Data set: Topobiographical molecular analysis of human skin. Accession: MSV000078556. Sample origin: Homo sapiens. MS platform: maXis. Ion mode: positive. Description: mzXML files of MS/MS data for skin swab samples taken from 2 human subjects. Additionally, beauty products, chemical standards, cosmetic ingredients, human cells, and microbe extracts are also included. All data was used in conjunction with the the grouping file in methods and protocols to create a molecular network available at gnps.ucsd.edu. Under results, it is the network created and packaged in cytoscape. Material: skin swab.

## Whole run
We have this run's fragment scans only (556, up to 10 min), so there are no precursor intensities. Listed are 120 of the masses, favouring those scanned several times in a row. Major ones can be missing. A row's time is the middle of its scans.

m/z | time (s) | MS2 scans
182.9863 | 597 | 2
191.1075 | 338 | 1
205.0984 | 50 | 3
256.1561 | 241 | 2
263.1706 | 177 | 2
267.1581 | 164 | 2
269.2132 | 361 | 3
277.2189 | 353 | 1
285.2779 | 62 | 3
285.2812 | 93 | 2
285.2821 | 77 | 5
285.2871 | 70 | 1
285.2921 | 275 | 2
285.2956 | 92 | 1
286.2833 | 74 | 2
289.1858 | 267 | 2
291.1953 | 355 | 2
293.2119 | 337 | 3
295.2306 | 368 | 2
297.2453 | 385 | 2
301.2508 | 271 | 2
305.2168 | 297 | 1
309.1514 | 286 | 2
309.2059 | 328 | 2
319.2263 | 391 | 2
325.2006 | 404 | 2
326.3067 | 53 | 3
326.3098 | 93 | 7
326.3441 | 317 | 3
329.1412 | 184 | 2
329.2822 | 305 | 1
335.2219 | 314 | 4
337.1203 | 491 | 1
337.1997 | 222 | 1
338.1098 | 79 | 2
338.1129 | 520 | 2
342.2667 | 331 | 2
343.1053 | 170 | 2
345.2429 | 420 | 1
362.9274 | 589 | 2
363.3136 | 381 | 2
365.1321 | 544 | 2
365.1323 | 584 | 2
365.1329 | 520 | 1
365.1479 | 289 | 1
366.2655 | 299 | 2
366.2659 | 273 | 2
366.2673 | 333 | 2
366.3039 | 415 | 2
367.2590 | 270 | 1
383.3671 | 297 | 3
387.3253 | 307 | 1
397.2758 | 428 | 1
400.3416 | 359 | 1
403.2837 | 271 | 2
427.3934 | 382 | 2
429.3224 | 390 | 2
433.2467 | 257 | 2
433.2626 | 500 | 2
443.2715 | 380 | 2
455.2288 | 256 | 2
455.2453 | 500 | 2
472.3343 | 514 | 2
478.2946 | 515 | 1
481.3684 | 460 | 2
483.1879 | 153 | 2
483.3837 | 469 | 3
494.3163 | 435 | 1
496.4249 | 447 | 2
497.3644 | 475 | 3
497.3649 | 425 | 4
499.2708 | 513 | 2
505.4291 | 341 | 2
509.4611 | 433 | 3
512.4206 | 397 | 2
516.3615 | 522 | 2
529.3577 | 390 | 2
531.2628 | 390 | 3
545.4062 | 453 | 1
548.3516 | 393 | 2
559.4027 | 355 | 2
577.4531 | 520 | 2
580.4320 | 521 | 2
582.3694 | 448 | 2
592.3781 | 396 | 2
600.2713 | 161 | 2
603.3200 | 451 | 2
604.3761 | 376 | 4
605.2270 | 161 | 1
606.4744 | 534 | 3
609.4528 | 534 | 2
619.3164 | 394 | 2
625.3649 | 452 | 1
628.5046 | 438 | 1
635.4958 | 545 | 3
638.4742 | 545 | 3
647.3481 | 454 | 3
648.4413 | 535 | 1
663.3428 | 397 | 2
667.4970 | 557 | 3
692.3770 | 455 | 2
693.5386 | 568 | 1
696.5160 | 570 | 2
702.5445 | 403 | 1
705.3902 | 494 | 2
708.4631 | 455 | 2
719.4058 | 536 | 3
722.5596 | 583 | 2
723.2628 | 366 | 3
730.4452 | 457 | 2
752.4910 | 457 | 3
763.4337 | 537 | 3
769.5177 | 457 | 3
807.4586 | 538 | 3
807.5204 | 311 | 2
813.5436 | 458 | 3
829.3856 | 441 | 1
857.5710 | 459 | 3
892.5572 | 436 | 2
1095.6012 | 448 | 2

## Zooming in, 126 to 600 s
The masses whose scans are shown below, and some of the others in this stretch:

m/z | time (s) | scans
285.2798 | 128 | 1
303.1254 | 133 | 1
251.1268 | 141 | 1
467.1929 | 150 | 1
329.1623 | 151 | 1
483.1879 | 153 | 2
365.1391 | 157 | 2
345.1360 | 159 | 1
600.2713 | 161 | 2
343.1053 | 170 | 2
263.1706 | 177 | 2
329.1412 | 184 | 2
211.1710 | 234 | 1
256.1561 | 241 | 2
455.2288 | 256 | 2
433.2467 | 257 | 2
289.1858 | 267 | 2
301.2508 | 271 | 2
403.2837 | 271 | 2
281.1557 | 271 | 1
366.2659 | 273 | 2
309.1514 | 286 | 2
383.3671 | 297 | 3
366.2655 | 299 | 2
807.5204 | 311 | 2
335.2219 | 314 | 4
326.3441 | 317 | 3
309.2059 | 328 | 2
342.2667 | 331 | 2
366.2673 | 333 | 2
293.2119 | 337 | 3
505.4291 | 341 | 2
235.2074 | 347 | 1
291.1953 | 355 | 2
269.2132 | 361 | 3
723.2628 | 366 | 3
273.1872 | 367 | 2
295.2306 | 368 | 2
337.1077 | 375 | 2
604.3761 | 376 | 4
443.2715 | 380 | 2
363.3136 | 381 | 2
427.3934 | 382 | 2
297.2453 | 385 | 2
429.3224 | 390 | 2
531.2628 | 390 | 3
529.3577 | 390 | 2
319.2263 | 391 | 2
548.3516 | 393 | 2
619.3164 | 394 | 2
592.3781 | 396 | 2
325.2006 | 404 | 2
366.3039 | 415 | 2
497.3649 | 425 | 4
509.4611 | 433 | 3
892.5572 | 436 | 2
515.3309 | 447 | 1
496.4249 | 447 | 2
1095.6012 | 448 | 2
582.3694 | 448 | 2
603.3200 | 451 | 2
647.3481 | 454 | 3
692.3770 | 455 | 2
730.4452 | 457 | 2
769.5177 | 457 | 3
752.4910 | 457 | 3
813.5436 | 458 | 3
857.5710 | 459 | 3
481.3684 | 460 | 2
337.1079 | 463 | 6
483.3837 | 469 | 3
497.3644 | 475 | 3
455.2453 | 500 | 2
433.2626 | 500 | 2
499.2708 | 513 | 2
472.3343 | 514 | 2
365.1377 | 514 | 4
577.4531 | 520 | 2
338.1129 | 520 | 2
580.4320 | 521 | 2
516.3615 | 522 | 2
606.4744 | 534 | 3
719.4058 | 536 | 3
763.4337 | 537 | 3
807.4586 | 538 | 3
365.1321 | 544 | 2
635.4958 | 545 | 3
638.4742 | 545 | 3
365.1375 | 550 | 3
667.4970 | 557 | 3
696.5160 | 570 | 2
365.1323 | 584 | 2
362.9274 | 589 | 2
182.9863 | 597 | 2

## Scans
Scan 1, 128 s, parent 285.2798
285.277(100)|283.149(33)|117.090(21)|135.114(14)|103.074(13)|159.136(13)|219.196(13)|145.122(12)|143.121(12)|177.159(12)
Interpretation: Best ion formula, uncertain: C18H37O2+.

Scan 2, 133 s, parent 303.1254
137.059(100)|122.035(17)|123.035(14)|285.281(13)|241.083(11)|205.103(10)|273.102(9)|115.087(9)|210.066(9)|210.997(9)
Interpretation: C17H19O5+; most likely C17H18O5 as [M+H]+. No structure assigned. A better scan would help confirm this. Estimated probability 0.75.
Peak formulas, by exact mass:
- 137.059: C8H9O2+
- 241.083: C15H13O3+ loss of C2H6O2

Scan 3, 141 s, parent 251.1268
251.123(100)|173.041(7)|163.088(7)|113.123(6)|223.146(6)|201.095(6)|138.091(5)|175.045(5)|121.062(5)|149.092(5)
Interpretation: Best ion formula, uncertain: C12H20NaO4+. A better scan would help confirm this.

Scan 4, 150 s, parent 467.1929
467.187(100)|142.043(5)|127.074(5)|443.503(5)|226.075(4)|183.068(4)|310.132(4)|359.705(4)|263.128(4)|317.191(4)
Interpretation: Best ion formula, uncertain: C21H32NaO10+. This ion alone may not settle the call.

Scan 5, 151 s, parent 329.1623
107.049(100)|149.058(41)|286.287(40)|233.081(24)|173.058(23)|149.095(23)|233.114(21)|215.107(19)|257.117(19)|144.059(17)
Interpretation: Best ion formula, uncertain: C16H25O7+. Estimated probability 0.68.
Chance of each structure for C16H24O7 [M+H]+:
- Rhododendrin, CC(CCc1ccc(O)cc1)OC1OC(CO)C(O)C(O)C1O, p=33%
- CC(O)CCc1ccc(OC2OC(CO)C(O)C(O)C2O)cc1, p=16%
- not listed, p=51%
Peak formulas, by exact mass:
- 107.049: C7H7O+
- 149.058: C9H9O2+
- 149.095: C10H13O+
- 173.058: C11H9O2+
- 215.107: C14H15O2+
- 233.081: C13H13O4+
- 233.114: C14H17O3+
- 257.117: C16H17O3+

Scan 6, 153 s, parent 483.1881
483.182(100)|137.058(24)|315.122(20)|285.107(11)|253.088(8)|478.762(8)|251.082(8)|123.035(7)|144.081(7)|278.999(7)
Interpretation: [M+Na]+ of C21H32O11; a weak lead is CC(CCc1ccc(O)cc1)OC1OC(COC2OCC(O)(CO)C2O)C(O)C(O)C1O or something close to it. This ion alone may not settle the call. Estimated probability 0.54.
Peak formulas, by exact mass:
- 253.088: C9H17O8+
- 278.999: C8H7O11+
- 285.107: C15H18NaO4+
- 483.182: C21H32NaO11+ (precursor)

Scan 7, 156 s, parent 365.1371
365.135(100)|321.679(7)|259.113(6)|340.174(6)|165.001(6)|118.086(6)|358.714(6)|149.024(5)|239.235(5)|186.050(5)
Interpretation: Best ion formula, uncertain: C20H22NaO5+. This ion alone may not settle the call.

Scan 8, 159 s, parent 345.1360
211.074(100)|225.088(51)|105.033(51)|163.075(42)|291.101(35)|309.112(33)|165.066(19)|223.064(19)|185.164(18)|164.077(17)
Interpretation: Best ion formula, uncertain: C19H21O6+. A better scan would help confirm this. Estimated probability 0.77.
Peak formulas, by exact mass:
- 105.033: C7H5O+
- 163.075: C10H11O2+
- 211.074: C14H11O2+
- 225.088: C15H13O2+
- 291.101: C19H15O3+ loss of 3 H2O
- 309.112: C19H17O4+ loss of 2 H2O

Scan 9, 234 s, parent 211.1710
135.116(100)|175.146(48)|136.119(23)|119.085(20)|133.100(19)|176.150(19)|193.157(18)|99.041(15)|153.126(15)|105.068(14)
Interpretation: Best ion formula, uncertain: C13H23O2+. Estimated probability 0.80.
Peak formulas, by exact mass:
- 105.068: C8H9+
- 133.100: C10H13+
- 135.116: C10H15+ loss of C3H8O2
- 153.126: C10H17O+ loss of C3H6O
- 175.146: C13H19+ loss of 2 H2O
- 193.157: C13H21O+ loss of H2O

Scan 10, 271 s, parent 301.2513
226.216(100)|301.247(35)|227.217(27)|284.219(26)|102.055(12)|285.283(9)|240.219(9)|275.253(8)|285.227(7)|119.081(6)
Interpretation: C16H33N2O3+; most likely C16H32N2O3 as [M+H]+. No structure assigned. Estimated probability 0.93. Class: Carboxylic acids and derivatives. A better scan would help confirm this.
Chance of each structure for C16H32N2O3 [M+H]+:
- 2-[2-(dodecanoylamino)ethylamino]acetic acid, CCCCCCCCCCCC(=O)NCCNCC(=O)O, p=13%
- not listed, p=87%
Peak formulas, by exact mass:
- 102.055: C4H8NO2+
- 119.081: C4H11N2O2+
- 226.216: C14H28NO+ loss of C2H5NO2
- 284.219: C16H30NO3+ loss of NH3
- 301.247: C16H33N2O3+ (precursor)

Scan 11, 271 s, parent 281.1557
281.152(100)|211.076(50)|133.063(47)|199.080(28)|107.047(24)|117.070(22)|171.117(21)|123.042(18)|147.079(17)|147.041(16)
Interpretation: Best ion formula, uncertain: C19H21O2+. A better scan would help confirm this. Estimated probability 0.82.
Chance of each structure for C19H20O2 [M+H]+:
- 4-O-Methylhonokiol, C=CCc1ccc(O)c(-c2ccc(OC)c(CC=C)c2)c1, p=17%
- Oc1ccc2cc1Oc1ccc(cc1)CC=CCCCC2, p=4%
- Oc1ccc2cc1Cc1cc(ccc1O)C21CCCCC1, p=3%
- not listed, p=76%
Peak formulas, by exact mass:
- 107.047: C7H7O+
- 117.070: C9H9+
- 123.042: C7H7O2+
- 133.063: C9H9O+
- 147.079: C10H11O+
- 171.117: C13H15+
- 211.076: C14H11O2+ loss of C5H10
- 281.152: C19H21O2+ (precursor)

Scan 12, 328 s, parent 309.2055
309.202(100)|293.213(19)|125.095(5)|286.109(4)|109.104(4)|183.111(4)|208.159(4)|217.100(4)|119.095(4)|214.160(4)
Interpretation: Best ion formula, uncertain: C18H29O4+. A better scan would help confirm this.

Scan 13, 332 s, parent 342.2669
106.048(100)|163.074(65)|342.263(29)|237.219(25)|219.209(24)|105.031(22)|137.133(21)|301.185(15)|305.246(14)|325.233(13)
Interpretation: Best ion formula, uncertain: C19H36NO4+. A better scan would help confirm this. Estimated probability 0.72.
Peak formulas, by exact mass:
- 105.031: C7H5O+
- 106.048: C3H8NO3+
- 137.133: C10H17+
- 163.074: C10H11O2+
- 219.209: C16H27+
- 237.219: C16H29O+
- 325.233: C19H33O4+ loss of NH3
- 342.263: C19H36NO4+ (precursor)

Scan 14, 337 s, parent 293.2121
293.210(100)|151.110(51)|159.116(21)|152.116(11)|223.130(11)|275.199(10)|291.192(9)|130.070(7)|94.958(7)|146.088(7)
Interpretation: Best ion formula, uncertain: C18H29O3+. A better scan would help confirm this. Estimated probability 0.81.
Peak formulas, by exact mass:
- 151.110: C10H15O+
- 159.116: C12H15+
- 223.130: C13H19O3+ loss of C5H10
- 275.199: C18H27O2+ loss of H2O
- 293.210: C18H29O3+ (precursor)

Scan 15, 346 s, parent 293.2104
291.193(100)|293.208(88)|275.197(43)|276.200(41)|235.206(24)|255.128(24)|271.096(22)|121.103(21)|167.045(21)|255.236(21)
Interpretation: Best ion formula, uncertain: C18H29O3+. A better scan would help confirm this. Some main peaks are unassigned, so the spectrum may be mixed.

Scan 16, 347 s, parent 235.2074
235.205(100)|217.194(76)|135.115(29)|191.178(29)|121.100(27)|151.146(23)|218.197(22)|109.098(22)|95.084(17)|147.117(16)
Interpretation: Best ion formula, uncertain: C16H27O+. Estimated probability 0.83.
Peak formulas, by exact mass:
- 95.084: C7H11+
- 121.100: C9H13+
- 135.115: C10H15+
- 147.117: C11H15+ loss of C5H12O
- 151.146: C11H19+ loss of C5H8O
- 191.178: C14H23+ loss of C2H4O
- 217.194: C16H25+ loss of H2O
- 235.205: C16H27O+ (precursor)

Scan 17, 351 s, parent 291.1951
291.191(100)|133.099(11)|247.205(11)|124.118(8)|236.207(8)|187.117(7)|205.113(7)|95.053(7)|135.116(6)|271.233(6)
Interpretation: Best ion formula, uncertain: C16H28NaO3+. This ion alone may not settle the call.

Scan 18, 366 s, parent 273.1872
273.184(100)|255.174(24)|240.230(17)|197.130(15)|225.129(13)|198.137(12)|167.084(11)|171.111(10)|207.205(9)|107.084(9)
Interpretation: Best ion formula, uncertain: C18H25O2+.

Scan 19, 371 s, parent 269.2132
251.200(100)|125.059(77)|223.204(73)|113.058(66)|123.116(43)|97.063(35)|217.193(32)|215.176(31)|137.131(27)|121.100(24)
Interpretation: Best ion formula, uncertain: C16H29O3+. A better scan would help confirm this. Estimated probability 0.87.
Peak formulas, by exact mass:
- 97.063: C6H9O+
- 113.058: C6H9O2+
- 121.100: C9H13+
- 123.116: C9H15+
- 125.059: C7H9O2+
- 137.131: C10H17+
- 215.176: C16H23+ loss of 3 H2O
- 223.204: C15H27O+ loss of CH2O2
- 251.200: C16H27O2+ loss of H2O

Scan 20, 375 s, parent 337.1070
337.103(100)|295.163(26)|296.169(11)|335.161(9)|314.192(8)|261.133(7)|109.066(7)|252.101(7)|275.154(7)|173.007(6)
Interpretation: Ion formula C18H18NaO5+; adduct and structure open. This ion alone may not settle the call.

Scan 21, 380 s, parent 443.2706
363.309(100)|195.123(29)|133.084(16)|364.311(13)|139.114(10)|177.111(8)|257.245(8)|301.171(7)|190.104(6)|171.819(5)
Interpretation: Likely CCCCCCCCCCCCOCCOCCOCCOCCOS(=O)(=O)O or a close isomer (C20H42O8S, [M+H]+). Estimated probability 0.71. Class: Organic sulfuric acids and derivatives.
Peak formulas, by exact mass:
- 133.084: C6H13O3+
- 177.111: C8H17O4+
- 195.123: C8H19O5+
- 257.245: C16H33O2+
- 363.309: C20H43O5+ loss of SO3

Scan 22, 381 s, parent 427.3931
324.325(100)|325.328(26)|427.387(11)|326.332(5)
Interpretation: [M+H]+ of C25H50N2O3; a weak lead is carboxymethyl-dimethyl-[3-(octadecanoylamino)propyl]azanium, CCCCCCCCCCCCCCCCCC(=O)NCCC[N+](C)(C)CC(=O)[O-] or something close to it. Estimated probability 0.68.
Peak formulas, by exact mass:
- 324.325: C21H42NO+
- 427.387: C25H51N2O3+ (precursor)

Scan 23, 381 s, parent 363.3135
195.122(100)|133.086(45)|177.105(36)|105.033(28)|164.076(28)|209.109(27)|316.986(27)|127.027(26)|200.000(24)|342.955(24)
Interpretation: Best ion formula, uncertain: C20H43O5+. A better scan would help confirm this. Some main peaks are unassigned, so the spectrum may be mixed.

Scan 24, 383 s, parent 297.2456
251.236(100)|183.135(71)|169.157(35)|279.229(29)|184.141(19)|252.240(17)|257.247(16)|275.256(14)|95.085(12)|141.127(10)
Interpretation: C18H33O3+; most likely C18H32O3 as [M+H]+. No structure assigned. Estimated probability 0.70.
Peak formulas, by exact mass:
- 95.085: C7H11+
- 141.127: C9H17O+
- 169.157: C11H21O+
- 183.135: C11H19O2+
- 251.236: C17H31O+ loss of CH2O2
- 279.229: C18H31O2+ loss of H2O

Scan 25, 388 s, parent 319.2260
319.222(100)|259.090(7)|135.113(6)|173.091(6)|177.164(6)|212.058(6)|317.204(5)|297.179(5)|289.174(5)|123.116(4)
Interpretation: Best ion formula, uncertain: C18H32NaO3+. This ion alone may not settle the call.

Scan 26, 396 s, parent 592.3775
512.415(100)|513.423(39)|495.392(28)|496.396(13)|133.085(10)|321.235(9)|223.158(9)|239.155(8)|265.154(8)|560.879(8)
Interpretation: Best ion formula, uncertain: C26H58NO11S+. A better scan would help confirm this.

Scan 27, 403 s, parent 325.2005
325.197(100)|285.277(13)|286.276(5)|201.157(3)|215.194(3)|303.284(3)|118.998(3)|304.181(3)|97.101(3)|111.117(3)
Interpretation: Best ion formula, uncertain: C16H30NaO5+. This ion alone may not settle the call.

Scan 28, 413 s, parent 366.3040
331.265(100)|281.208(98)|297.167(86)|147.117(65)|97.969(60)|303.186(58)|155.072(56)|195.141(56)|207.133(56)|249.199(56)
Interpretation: Best ion formula, uncertain: C22H40NO3+.

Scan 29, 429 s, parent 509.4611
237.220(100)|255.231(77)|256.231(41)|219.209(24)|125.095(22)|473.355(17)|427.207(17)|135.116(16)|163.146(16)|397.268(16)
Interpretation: Best ion formula, uncertain: C32H61O4+. Estimated probability 0.58.
Peak formulas, by exact mass:
- 125.095: C8H13O+
- 135.116: C10H15+
- 163.146: C12H19+
- 219.209: C16H27+
- 237.220: C16H29O+
- 255.231: C16H31O2+

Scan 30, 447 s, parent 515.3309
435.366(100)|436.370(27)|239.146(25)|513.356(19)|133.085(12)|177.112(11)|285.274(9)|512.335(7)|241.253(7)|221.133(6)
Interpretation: [M+H]+ of C24H50O9S; a weak lead is CCCCCCCCCCCCCCOCCOCCOCCOCCOCCOS(=O)(=O)O or something close to it. Estimated probability 0.58. Class: Organic sulfuric acids and derivatives.
Peak formulas, by exact mass:
- 133.085: C6H13O3+
- 177.112: C8H17O4+
- 241.253: C16H33O+
- 435.366: C24H51O6+ loss of SO3

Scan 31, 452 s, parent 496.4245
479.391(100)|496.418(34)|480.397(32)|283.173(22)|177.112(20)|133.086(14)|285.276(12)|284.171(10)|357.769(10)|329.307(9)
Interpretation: C26H58NO7+; most likely C26H54O7 as [M+NH4]+. No structure assigned. A better scan would help confirm this. Estimated probability 0.78.
Chance of each structure for C26H54O7 [M+NH4]+:
- 3,6,9,12,15,18-Hexaoxadotriacontan-1-ol, CCCCCCCCCCCCCCOCCOCCOCCOCCOCCOCCO, p=38%
- not listed, p=62%
Peak formulas, by exact mass:
- 283.173: C12H27O7+
- 284.171: C11H26NO7+
- 479.391: C26H55O7+ loss of NH3
- 496.418: C26H58NO7+ (precursor)

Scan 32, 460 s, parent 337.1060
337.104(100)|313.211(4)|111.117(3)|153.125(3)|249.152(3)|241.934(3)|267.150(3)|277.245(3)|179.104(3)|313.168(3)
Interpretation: Best ion formula, uncertain: C18H18NaO5+. This ion alone may not settle the call.

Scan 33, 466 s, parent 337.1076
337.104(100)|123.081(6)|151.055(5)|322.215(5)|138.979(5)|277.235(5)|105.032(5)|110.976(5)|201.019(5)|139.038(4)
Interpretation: Best ion formula, uncertain: C18H18NaO5+. This ion alone may not settle the call.

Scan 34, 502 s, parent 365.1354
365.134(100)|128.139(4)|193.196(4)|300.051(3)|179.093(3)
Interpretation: Ion formula C20H22NaO5+; adduct and structure open. This ion alone may not settle the call.

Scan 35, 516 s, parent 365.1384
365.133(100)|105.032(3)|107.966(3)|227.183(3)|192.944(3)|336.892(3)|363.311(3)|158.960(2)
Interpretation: Ion formula C20H22NaO5+; adduct and structure open. This ion alone may not settle the call.

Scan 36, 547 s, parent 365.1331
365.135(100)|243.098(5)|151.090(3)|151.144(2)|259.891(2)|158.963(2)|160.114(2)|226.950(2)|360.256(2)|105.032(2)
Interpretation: Best ion formula, uncertain: C20H22NaO5+. A better scan would help confirm this.

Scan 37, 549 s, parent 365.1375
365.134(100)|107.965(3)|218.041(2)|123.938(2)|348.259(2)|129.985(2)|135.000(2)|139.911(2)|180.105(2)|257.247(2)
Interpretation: Best ion formula, uncertain: C20H22NaO5+. A better scan would help confirm this.

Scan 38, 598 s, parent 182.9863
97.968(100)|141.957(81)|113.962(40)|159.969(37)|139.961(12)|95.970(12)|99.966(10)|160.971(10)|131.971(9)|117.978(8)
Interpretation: Likely inorganic or metal-containing ion. Estimated probability 0.80.

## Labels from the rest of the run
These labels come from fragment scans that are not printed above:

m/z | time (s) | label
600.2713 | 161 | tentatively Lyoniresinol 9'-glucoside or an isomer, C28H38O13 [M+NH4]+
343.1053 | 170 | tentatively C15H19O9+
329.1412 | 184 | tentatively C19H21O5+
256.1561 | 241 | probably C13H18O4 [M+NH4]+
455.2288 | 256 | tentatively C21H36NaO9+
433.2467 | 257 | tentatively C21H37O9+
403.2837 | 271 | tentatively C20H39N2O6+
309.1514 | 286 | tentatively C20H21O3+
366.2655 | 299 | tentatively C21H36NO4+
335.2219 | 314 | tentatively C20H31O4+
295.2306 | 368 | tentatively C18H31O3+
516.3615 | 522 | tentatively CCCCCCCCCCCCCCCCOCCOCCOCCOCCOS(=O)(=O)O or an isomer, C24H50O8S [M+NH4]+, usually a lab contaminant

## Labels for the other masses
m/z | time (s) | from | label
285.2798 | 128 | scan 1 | tentatively C18H37O2+
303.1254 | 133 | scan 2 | probably C17H18O5 [M+H]+
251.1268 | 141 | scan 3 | tentatively C12H20NaO4+
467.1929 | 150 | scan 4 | tentatively C21H32NaO10+
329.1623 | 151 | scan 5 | tentatively C16H25O7+
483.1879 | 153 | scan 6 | tentatively CC(CCc1ccc(O)cc1)OC1OC(COC2OCC(O)(CO)C2O)C(O)C(O)C1O or an isomer, C21H32O11 [M+Na]+
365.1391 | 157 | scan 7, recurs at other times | tentatively C20H22NaO5+ (perhaps background, or a peak's tail)
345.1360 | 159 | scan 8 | tentatively C19H21O6+
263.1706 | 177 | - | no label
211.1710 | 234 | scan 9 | tentatively C13H23O2+
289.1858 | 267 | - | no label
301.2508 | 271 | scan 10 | probably C16H32N2O3 [M+H]+
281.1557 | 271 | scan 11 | tentatively C19H21O2+
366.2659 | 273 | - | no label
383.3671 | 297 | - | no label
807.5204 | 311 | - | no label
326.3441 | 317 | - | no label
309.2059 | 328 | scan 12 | tentatively C18H29O4+
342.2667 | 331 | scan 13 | tentatively C19H36NO4+
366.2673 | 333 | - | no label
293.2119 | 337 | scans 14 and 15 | tentatively C18H29O3+
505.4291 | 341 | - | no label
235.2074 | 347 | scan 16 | tentatively C16H27O+
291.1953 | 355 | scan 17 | tentatively C16H28NaO3+
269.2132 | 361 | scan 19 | tentatively C16H29O3+
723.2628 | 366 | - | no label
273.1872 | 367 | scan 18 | tentatively C18H25O2+
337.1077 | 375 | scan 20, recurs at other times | probably C18H18NaO5+ (perhaps background, or a peak's tail)
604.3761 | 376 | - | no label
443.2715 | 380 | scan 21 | likely CCCCCCCCCCCCOCCOCCOCCOCCOS(=O)(=O)O or an isomer, C20H42O8S [M+H]+, usually a lab contaminant
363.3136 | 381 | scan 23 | tentatively C20H43O5+ (the spectrum may be mixed)
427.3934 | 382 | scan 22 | tentatively carboxymethyl-dimethyl-[3-(octadecanoylamino)propyl]azanium or an isomer, C25H50N2O3 [M+H]+, usually a lab contaminant
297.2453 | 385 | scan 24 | probably C18H32O3 [M+H]+
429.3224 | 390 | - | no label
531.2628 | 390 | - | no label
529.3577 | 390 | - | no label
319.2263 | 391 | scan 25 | tentatively C18H32NaO3+
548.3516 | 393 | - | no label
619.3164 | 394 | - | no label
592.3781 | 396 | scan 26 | tentatively C26H58NO11S+
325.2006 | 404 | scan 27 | tentatively C16H30NaO5+
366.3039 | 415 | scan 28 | tentatively C22H40NO3+
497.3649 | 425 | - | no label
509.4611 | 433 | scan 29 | tentatively C32H61O4+
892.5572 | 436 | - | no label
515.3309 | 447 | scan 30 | tentatively CCCCCCCCCCCCCCOCCOCCOCCOCCOCCOS(=O)(=O)O or an isomer, C24H50O9S [M+H]+, usually a lab contaminant
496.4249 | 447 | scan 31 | probably C26H54O7 [M+NH4]+
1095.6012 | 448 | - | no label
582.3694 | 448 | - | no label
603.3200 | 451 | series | probably an ethoxylated polymer, in a series with steps of C2H4O
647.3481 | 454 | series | probably an ethoxylated polymer, in a series with steps of C2H4O
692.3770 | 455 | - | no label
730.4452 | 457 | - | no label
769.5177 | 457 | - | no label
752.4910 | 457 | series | probably an ethoxylated polymer, in a series with steps of C2H4O
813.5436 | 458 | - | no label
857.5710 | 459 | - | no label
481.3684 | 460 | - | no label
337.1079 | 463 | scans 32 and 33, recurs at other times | tentatively C18H18NaO5+ (perhaps background, or a peak's tail)
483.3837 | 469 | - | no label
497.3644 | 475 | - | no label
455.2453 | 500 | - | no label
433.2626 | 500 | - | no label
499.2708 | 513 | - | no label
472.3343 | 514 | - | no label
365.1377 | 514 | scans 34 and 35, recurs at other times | probably C20H22NaO5+ (perhaps background, or a peak's tail)
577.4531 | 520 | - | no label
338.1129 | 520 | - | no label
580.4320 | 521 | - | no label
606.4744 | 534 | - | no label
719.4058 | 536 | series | probably an ethoxylated polymer, in a series with steps of C2H4O
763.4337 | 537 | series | probably an ethoxylated polymer, in a series with steps of C2H4O
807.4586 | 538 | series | probably an ethoxylated polymer, in a series with steps of C2H4O
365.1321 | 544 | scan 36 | tentatively C20H22NaO5+
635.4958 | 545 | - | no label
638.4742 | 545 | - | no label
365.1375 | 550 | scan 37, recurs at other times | tentatively C20H22NaO5+ (perhaps background, or a peak's tail)
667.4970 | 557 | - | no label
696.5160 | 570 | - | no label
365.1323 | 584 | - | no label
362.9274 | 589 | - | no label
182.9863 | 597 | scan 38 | probably an inorganic or metal-containing ion